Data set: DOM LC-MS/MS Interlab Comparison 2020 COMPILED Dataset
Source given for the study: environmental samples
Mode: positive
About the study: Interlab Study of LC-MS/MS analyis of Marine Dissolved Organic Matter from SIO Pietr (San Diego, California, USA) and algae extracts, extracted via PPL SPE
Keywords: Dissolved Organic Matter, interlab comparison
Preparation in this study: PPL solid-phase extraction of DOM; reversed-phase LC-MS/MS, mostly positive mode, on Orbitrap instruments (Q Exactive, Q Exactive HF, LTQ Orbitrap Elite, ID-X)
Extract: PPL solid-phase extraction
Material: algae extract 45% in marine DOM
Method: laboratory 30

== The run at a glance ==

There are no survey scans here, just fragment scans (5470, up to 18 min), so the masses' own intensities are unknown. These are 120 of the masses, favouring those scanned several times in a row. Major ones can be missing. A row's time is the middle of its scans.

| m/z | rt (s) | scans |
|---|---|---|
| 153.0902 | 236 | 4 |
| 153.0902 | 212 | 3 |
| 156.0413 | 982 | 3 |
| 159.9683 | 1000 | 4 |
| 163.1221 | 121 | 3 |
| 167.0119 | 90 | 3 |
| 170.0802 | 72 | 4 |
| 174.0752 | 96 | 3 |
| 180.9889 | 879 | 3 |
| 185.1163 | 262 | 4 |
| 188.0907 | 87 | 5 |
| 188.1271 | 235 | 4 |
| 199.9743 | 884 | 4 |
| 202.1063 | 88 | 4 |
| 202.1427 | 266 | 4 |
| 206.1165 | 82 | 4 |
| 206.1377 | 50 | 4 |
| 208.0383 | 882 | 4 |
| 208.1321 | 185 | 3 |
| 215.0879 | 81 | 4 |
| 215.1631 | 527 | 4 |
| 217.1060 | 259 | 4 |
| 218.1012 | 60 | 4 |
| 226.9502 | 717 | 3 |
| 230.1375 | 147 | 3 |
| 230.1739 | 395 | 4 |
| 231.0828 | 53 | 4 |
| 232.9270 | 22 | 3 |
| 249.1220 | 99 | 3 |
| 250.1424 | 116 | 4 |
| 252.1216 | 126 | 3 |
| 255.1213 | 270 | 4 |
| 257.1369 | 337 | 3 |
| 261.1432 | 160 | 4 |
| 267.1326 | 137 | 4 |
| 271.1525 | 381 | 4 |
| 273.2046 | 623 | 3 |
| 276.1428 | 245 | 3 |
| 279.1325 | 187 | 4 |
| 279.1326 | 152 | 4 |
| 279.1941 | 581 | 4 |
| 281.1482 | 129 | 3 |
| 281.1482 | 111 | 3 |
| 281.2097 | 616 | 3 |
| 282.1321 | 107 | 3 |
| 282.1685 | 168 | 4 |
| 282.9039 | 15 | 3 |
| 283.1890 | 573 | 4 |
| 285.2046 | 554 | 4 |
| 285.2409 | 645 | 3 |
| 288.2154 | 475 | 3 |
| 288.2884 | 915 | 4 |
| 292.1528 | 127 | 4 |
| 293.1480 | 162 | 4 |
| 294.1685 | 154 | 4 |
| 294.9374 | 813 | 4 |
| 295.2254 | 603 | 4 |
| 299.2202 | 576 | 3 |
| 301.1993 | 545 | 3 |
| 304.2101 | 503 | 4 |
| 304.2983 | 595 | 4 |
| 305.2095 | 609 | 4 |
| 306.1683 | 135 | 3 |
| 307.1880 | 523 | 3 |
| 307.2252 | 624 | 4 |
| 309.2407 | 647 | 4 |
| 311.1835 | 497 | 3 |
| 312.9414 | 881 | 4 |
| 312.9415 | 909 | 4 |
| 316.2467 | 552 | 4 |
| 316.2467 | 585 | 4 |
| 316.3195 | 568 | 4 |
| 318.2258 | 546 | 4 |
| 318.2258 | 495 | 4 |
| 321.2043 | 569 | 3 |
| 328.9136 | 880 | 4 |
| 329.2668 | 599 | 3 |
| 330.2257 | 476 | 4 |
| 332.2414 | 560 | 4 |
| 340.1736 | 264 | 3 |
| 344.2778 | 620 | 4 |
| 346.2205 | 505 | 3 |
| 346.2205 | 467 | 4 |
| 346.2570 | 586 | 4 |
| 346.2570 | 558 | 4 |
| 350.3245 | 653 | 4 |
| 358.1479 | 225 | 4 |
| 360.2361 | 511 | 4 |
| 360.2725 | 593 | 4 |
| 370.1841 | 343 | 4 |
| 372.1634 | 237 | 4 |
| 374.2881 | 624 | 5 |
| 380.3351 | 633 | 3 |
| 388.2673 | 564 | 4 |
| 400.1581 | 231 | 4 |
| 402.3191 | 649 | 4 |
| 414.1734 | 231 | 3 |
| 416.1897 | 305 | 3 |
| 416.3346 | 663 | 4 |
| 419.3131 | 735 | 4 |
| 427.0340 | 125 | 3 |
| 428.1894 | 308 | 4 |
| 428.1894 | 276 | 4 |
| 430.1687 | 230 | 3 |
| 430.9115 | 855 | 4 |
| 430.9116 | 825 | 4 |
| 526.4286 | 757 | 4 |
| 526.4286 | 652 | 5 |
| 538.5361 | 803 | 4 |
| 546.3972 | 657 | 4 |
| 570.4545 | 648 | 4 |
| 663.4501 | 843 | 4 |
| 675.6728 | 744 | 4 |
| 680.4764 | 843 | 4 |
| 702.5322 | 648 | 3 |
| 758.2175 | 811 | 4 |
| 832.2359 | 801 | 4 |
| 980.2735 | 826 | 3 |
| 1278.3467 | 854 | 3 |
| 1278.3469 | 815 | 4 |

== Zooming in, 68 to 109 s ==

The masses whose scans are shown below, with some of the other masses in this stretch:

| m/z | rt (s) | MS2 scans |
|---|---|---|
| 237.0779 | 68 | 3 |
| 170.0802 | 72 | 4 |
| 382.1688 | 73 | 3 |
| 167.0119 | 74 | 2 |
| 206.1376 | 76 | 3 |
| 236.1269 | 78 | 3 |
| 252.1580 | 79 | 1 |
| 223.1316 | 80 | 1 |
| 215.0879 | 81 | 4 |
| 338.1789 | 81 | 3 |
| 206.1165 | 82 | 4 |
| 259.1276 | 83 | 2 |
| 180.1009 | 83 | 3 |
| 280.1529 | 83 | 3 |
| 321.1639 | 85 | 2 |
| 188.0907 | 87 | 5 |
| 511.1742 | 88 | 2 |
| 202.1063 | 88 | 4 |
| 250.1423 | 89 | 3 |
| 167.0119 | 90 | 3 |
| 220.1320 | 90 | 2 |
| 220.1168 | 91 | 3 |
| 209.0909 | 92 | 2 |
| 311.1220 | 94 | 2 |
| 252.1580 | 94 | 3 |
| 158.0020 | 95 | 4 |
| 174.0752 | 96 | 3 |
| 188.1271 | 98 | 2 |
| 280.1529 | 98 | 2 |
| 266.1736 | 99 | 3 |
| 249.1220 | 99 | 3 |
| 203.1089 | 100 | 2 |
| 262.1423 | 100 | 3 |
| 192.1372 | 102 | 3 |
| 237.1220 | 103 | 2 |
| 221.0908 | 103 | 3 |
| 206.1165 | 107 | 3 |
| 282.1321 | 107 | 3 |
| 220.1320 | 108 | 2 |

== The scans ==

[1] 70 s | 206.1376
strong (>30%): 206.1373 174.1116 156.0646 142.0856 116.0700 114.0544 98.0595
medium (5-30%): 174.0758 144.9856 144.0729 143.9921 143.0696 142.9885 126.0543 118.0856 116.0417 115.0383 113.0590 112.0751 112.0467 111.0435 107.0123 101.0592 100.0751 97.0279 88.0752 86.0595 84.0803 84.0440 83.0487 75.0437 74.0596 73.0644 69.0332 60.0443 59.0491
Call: C9H20NO4+; most likely C9H19NO4 as [M+H]+. No structure assigned. Confidence 0.80.
Peak formulas, by exact mass:
- m/z 59.0491 C3H7O+ (loss of C6H13NO3)
- m/z 60.0443 C2H6NO+ (loss of C7H14O3)
- m/z 69.0332 C4H5O+
- m/z 73.0644 C4H9O+ (loss of C5H11NO3)
- m/z 74.0596 C3H8NO+ (loss of C6H12O3)
- m/z 75.0437 C3H7O2+ (loss of C6H13NO2)
- m/z 83.0487 C5H7O+
- m/z 84.0440 C4H6NO+
- m/z 84.0803 C5H10N+ (loss of C4H10O4)
- m/z 86.0595 C4H8NO+ (loss of C5H12O3)
- m/z 88.0752 C4H10NO+ (loss of C5H10O3)
- m/z 97.0279 C5H5O2+
- m/z 98.0595 C5H8NO+
- m/z 100.0751 C5H10NO+ (loss of C4H10O3)
- m/z 101.0592 C5H9O2+ (loss of C4H11NO2)
- m/z 111.0435 C6H7O2+
- m/z 112.0751 C6H10NO+
- m/z 113.0590 C6H9O2+
- m/z 116.0700 C5H10NO2+ (loss of C4H10O2)
- m/z 118.0856 C5H12NO2+ (loss of C4H8O2)
- m/z 126.0543 C6H8NO2+
- m/z 142.0856 C7H12NO2+
- m/z 143.0696 C7H11O3+
- m/z 174.1116 C8H16NO3+ (loss of CH4O)
- m/z 206.1373 precursor

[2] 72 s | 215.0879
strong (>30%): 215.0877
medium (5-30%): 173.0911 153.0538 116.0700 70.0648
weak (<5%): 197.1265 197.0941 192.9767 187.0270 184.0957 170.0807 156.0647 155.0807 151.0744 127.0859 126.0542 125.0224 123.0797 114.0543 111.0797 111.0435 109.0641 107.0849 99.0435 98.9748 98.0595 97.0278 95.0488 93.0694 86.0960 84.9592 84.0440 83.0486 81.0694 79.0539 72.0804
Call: Small ions: 173.0911 C7H13N2O3+, 170.0807 C8H12NO3+, 156.0647 C7H10NO3+, 155.0807 C7H11N2O2+, 98.0595 C5H8NO+, 79.0539 C6H7+. No confident formula. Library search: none.

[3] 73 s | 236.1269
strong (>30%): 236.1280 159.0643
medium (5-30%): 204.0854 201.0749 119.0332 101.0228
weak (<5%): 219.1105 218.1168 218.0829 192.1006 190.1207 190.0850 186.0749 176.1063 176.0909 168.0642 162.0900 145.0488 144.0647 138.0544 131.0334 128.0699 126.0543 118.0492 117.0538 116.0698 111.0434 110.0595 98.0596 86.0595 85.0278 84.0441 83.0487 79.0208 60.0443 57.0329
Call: Ion formula C13H18NO3+; adduct and structure open. This scan alone may not settle the call.

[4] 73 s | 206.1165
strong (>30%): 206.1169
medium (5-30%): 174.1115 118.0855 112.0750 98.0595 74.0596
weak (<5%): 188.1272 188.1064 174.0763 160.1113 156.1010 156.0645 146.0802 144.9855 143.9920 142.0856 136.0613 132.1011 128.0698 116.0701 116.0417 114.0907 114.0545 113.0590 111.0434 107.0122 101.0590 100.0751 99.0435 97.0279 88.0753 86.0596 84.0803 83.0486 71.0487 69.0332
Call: Ion formula probably C12H16NO2+. Confidence 0.84.
Peak formulas, by exact mass:
- m/z 69.0332 C4H5O+ (loss of C8H11NO)
- m/z 71.0487 C4H7O+ (loss of C8H9NO)
- m/z 74.0596 C3H8NO+ (loss of C9H8O)
- m/z 83.0486 C5H7O+ (loss of C7H9NO)
- m/z 84.0803 C5H10N+ (loss of C7H6O2)
- m/z 86.0596 C4H8NO+ (loss of C8H8O)
- m/z 88.0753 C4H10NO+ (loss of C8H6O)
- m/z 97.0279 C5H5O2+ (loss of C7H11N)
- m/z 98.0595 C5H8NO+ (loss of C7H8O)
- m/z 99.0435 C5H7O2+ (loss of C7H9N)
- m/z 100.0751 C5H10NO+ (loss of C7H6O)
- m/z 101.0590 C5H9O2+ (loss of C7H7N)
- m/z 111.0434 C6H7O2+ (loss of C6H9N)
- m/z 112.0750 C6H10NO+ (loss of C6H6O)
- m/z 113.0590 C6H9O2+ (loss of C6H7N)
- m/z 114.0545 C5H8NO2+ (loss of C7H8)
- m/z 114.0907 C6H12NO+ (loss of C6H4O)
- m/z 116.0701 C5H10NO2+ (loss of C7H6)
- m/z 118.0855 C5H12NO2+ (loss of C7H4)
- m/z 128.0698 C6H10NO2+ (loss of C6H6)
- m/z 142.0856 C7H12NO2+ (loss of C5H4)
- m/z 156.1010 C8H14NO2+ (loss of C4H2)
- m/z 160.1113 C11H14N+ (loss of CH2O2)
- m/z 188.1064 C12H14NO+ (loss of H2O)
- m/z 206.1169 precursor

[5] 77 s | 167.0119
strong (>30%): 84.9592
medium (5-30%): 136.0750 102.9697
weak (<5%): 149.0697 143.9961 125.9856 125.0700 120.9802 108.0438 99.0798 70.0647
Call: Reads as inorganic or metal-containing ion. Confidence 0.80.

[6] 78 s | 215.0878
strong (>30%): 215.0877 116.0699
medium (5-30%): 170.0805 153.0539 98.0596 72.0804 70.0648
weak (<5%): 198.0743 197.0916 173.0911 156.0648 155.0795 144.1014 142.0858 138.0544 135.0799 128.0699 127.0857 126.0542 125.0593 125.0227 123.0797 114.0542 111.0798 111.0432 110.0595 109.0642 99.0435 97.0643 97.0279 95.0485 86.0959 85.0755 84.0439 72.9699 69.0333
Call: Small ions: 173.0911 C7H13N2O3+, 170.0805 C8H12NO3+, 156.0648 C7H10NO3+, 138.0544 C7H8NO2+, 110.0595 C6H8NO+. No confident formula. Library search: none.

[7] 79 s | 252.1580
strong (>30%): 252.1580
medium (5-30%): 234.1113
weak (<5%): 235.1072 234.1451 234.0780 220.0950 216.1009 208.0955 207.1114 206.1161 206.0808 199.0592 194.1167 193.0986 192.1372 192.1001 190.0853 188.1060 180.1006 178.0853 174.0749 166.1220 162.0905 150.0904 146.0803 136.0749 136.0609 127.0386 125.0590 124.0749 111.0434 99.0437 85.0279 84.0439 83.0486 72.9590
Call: Ion formula probably C14H22NO3+.

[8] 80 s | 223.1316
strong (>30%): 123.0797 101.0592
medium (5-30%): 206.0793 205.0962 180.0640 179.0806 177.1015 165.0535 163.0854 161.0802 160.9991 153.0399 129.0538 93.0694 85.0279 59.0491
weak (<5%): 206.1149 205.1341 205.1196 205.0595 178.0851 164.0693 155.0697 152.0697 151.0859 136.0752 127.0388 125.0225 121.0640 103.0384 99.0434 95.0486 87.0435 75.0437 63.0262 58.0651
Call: C13H19O3+; most likely C13H18O3 as [M+H]+. No structure assigned. Confidence 0.97.
Peak formulas, by exact mass:
- m/z 59.0491 C3H7O+ (loss of C10H12O2)
- m/z 75.0437 C3H7O2+ (loss of C10H12O)
- m/z 85.0279 C4H5O2+ (loss of C9H14O)
- m/z 93.0694 C7H9+ (loss of C6H10O3)
- m/z 101.0592 C5H9O2+ (loss of C8H10O)
- m/z 123.0797 C8H11O+ (loss of C5H8O2)
- m/z 129.0538 C6H9O3+ (loss of C7H10)
- m/z 165.0535 C9H9O3+ (loss of C4H10)

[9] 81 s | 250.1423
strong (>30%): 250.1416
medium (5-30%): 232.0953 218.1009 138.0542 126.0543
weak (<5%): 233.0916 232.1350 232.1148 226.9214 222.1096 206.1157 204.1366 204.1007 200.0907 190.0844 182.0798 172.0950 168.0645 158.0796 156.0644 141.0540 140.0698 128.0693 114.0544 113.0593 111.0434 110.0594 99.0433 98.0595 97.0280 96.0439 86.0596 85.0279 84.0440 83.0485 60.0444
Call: Ion formula C14H20NO3+; adduct and structure open. Confidence 1.00.
Peak formulas, by exact mass:
- m/z 60.0444 C2H6NO+ (loss of C12H14O2)
- m/z 83.0485 C5H7O+ (loss of C9H13NO2)
- m/z 84.0440 C4H6NO+ (loss of C10H14O2)
- m/z 85.0279 C4H5O2+ (loss of C10H15NO)
- m/z 86.0596 C4H8NO+ (loss of C10H12O2)
- m/z 96.0439 C5H6NO+ (loss of C9H14O2)
- m/z 97.0280 C5H5O2+ (loss of C9H15NO)
- m/z 98.0595 C5H8NO+ (loss of C9H12O2)
- m/z 99.0433 C5H7O2+ (loss of C9H13NO)
- m/z 110.0594 C6H8NO+ (loss of C8H12O2)
- m/z 111.0434 C6H7O2+ (loss of C8H13NO)
- m/z 113.0593 C6H9O2+ (loss of C8H11NO)
- m/z 114.0544 C5H8NO2+ (loss of C9H12O)
- m/z 126.0543 C6H8NO2+ (loss of C8H12O)
- m/z 128.0693 C6H10NO2+ (loss of C8H10O)
- m/z 138.0542 C7H8NO2+ (loss of C7H12O)
- m/z 140.0698 C7H10NO2+ (loss of C7H10O)
- m/z 141.0540 C7H9O3+ (loss of C7H11N)
- m/z 156.0644 C7H10NO3+ (loss of C7H10)
- m/z 158.0796 C7H12NO3+ (loss of C7H8)
- m/z 168.0645 C8H10NO3+ (loss of C6H10)
- m/z 172.0950 C8H14NO3+ (loss of C6H6)
- m/z 182.0798 C9H12NO3+ (loss of C5H8)
- m/z 190.0844 C11H12NO2+ (loss of C3H8O)
- m/z 204.1007 C12H14NO2+ (loss of C2H6O)
- m/z 204.1366 C13H18NO+ (loss of CH2O2)
- m/z 206.1157 C12H16NO2+ (loss of C2H4O)
- m/z 250.1416 precursor

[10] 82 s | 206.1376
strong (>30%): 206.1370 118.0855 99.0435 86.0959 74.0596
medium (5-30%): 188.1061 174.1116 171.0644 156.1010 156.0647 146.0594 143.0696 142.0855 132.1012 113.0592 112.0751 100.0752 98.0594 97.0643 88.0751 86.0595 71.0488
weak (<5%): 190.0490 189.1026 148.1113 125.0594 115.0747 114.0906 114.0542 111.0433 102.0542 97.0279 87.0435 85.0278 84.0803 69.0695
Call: Ion formula C9H20NO4+; adduct and structure open. Confidence 0.99.
Peak formulas, by exact mass:
- m/z 69.0695 C5H9+ (loss of C4H11NO4)
- m/z 71.0488 C4H7O+ (loss of C5H13NO3)
- m/z 74.0596 C3H8NO+ (loss of C6H12O3)
- m/z 84.0803 C5H10N+ (loss of C4H10O4)
- m/z 85.0278 C4H5O2+
- m/z 86.0595 C4H8NO+ (loss of C5H12O3)
- m/z 86.0959 C5H12N+ (loss of C4H8O4)
- m/z 88.0751 C4H10NO+ (loss of C5H10O3)
- m/z 97.0279 C5H5O2+
- m/z 97.0643 C6H9O+
- m/z 98.0594 C5H8NO+
- m/z 99.0435 C5H7O2+
- m/z 100.0752 C5H10NO+ (loss of C4H10O3)
- m/z 102.0542 C4H8NO2+ (loss of C5H12O2)
- m/z 111.0433 C6H7O2+
- m/z 112.0751 C6H10NO+
- m/z 113.0592 C6H9O2+
- m/z 114.0906 C6H12NO+ (loss of C3H8O3)
- m/z 118.0855 C5H12NO2+ (loss of C4H8O2)
- m/z 125.0594 C7H9O2+
- m/z 132.1012 C6H14NO2+ (loss of C3H6O2)
- m/z 142.0855 C7H12NO2+
- m/z 143.0696 C7H11O3+
- m/z 156.1010 C8H14NO2+
- m/z 174.1116 C8H16NO3+ (loss of CH4O)
- m/z 206.1370 precursor

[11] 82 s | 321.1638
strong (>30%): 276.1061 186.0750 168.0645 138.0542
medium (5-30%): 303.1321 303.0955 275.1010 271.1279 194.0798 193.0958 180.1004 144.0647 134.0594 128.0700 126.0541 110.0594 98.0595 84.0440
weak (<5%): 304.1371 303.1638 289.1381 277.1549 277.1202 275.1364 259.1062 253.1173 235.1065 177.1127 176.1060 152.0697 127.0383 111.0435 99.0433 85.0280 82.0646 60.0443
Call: Ion formula C13H25N2O7+; adduct and structure open. Confidence 1.00. Likely class: Organooxygen compounds.
Peak formulas, by exact mass:
- m/z 84.0440 C4H6NO+
- m/z 85.0280 C4H5O2+
- m/z 98.0595 C5H8NO+
- m/z 110.0594 C6H8NO+
- m/z 111.0435 C6H7O2+
- m/z 126.0541 C6H8NO2+ (loss of C7H17NO5)
- m/z 127.0383 C6H7O3+ (loss of C7H18N2O4)
- m/z 128.0700 C6H10NO2+ (loss of C7H15NO5)
- m/z 134.0594 C8H8NO+
- m/z 138.0542 C7H8NO2+
- m/z 144.0647 C6H10NO3+ (loss of C7H15NO4)
- m/z 152.0697 C8H10NO2+
- m/z 168.0645 C8H10NO3+
- m/z 176.1060 C11H14NO+
- m/z 180.1004 C10H14NO2+
- m/z 186.0750 C8H12NO4+ (loss of C5H13NO3)
- m/z 193.0958 C10H13N2O2+
- m/z 194.0798 C10H12NO3+
- m/z 235.1065 C12H15N2O3+
- m/z 253.1173 C12H17N2O4+
- m/z 271.1279 C12H19N2O5+
- m/z 276.1061 C11H18NO7+ (loss of C2H7N)

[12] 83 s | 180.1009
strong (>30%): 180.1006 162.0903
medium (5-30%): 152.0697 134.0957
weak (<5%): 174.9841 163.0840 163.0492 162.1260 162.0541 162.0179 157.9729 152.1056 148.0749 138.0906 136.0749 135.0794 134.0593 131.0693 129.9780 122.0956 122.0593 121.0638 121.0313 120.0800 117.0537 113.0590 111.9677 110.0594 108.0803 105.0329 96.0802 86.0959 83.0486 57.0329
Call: C10H14NO2+; most likely C10H13NO2 as [M+H]+. No structure assigned. Confidence 0.80.
Peak formulas, by exact mass:
- m/z 105.0329 C7H5O+ (loss of C3H9NO)
- m/z 113.0590 C6H9O2+ (loss of C4H5N)
- m/z 120.0800 C8H10N+ (loss of C2H4O2)
- m/z 122.0593 C7H8NO+ (loss of C3H6O)
- m/z 134.0593 C8H8NO+ (loss of C2H6O)
- m/z 134.0957 C9H12N+ (loss of CH2O2)
- m/z 136.0749 C8H10NO+ (loss of C2H4O)
- m/z 148.0749 C9H10NO+ (loss of CH4O)
- m/z 152.0697 C8H10NO2+ (loss of C2H4)
- m/z 162.0903 C10H12NO+ (loss of H2O)
- m/z 180.1006 precursor
Possible structures for C10H13NO2 [M+H]+ (probability):
- 0.07 fusaric acid, CCCCc1ccc(C(=O)O)nc1
- 0.06 CC(O)=C1CC(=O)C2=C1CCCN2
- 0.87 something else

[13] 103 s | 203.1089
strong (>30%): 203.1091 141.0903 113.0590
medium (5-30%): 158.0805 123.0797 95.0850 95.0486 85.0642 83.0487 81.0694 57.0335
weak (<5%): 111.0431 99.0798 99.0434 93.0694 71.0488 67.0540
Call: C10H19O2S+; most likely C10H19O2S as [M]+. No structure assigned. Confidence 0.86.
Peak formulas, by exact mass:
- m/z 57.0335 C3H5O+ (loss of C7H14OS)
- m/z 67.0540 C5H7+ (loss of C5H12O2S)
- m/z 81.0694 C6H9+ (loss of C4H10O2S)
- m/z 83.0487 C5H7O+ (loss of C5H12OS)
- m/z 85.0642 C5H9O+ (loss of C5H10OS)
- m/z 95.0486 C6H7O+
- m/z 95.0850 C7H11+ (loss of C3H8O2S)
- m/z 113.0590 C6H9O2+ (loss of C4H10S)
- m/z 123.0797 C8H11O+
- m/z 141.0903 C8H13O2+ (loss of C2H6S)
- m/z 203.1091 precursor

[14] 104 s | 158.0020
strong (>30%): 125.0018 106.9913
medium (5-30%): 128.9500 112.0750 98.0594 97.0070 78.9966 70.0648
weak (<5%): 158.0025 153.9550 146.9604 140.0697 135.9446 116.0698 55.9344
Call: No confident formula. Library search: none.

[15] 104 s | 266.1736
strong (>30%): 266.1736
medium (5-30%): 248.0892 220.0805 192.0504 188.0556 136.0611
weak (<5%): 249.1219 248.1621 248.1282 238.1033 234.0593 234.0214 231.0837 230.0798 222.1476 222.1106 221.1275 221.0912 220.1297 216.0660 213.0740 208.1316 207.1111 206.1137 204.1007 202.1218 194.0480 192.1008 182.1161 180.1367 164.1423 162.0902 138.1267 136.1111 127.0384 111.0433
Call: Ion formula C15H24NO3+; adduct and structure open. This scan alone may not settle the call.

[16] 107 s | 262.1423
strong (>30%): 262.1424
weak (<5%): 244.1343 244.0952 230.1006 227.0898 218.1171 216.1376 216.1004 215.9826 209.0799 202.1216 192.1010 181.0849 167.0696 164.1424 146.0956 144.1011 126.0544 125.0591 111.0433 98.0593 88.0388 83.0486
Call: Ion formula probably C15H20NO3+. Confidence 0.76.
Peak formulas, by exact mass:
- m/z 83.0486 C5H7O+ (loss of C10H13NO2)
- m/z 88.0388 C3H6NO2+ (loss of C12H14O)
- m/z 98.0593 C5H8NO+ (loss of C10H12O2)
- m/z 111.0433 C6H7O2+ (loss of C9H13NO)
- m/z 125.0591 C7H9O2+ (loss of C8H11NO)
- m/z 126.0544 C6H8NO2+ (loss of C9H12O)
- m/z 144.1011 C7H14NO2+ (loss of C8H6O)
- m/z 146.0956 C10H12N+ (loss of C5H8O3)
- m/z 164.1424 C11H18N+ (loss of C4H2O3)
- m/z 167.0696 C9H11O3+ (loss of C6H9N)
- m/z 181.0849 C10H13O3+ (loss of C5H7N)
- m/z 192.1010 C11H14NO2+ (loss of C4H6O)
- m/z 202.1216 C13H16NO+ (loss of C2H4O2)
- m/z 216.1004 C13H14NO2+ (loss of C2H6O)
- m/z 216.1376 C14H18NO+ (loss of CH2O2)
- m/z 218.1171 C13H16NO2+ (loss of C2H4O)
- m/z 262.1424 precursor

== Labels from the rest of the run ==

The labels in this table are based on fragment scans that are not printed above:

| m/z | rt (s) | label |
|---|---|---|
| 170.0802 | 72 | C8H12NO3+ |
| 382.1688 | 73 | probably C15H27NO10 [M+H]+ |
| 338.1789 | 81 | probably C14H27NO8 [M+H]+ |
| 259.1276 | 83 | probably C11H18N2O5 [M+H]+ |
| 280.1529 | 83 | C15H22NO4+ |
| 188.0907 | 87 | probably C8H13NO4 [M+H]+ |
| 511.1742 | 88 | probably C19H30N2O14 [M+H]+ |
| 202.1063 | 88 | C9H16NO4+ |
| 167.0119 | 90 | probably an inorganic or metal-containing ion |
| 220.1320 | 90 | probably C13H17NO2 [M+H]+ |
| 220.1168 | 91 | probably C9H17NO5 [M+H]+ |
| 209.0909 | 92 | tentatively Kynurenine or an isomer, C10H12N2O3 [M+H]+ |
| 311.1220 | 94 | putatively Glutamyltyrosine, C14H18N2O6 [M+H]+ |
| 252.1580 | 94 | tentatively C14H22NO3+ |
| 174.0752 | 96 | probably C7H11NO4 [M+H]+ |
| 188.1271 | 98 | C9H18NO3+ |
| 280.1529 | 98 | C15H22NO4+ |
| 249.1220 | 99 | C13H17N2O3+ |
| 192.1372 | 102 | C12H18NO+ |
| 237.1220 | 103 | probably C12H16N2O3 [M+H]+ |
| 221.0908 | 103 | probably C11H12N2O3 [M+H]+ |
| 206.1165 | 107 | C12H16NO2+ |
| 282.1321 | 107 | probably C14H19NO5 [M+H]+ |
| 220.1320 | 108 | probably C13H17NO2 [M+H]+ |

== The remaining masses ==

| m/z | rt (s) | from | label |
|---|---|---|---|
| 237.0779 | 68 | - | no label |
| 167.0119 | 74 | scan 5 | probably an inorganic or metal-containing ion |
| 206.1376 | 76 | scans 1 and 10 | probably C9H19NO4 [M+H]+ |
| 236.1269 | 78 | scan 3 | probably C13H18NO3+ |
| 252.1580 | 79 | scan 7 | tentatively C14H22NO3+ |
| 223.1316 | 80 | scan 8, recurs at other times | probably C13H18O3 [M+H]+ (perhaps background, or a peak's tail) |
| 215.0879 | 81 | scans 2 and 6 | no label |
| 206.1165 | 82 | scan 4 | tentatively C12H16NO2+ |
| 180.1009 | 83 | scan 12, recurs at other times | probably C10H13NO2 [M+H]+ (perhaps background, or a peak's tail) |
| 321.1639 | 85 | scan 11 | C13H25N2O7+ |
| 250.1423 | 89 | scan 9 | C14H20NO3+ |
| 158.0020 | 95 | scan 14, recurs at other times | no label (perhaps background, or a peak's tail) |
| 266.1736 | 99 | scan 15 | probably C15H24NO3+ |
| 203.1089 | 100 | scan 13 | probably C10H19O2S [M]+ |
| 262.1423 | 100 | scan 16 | tentatively C15H20NO3+ |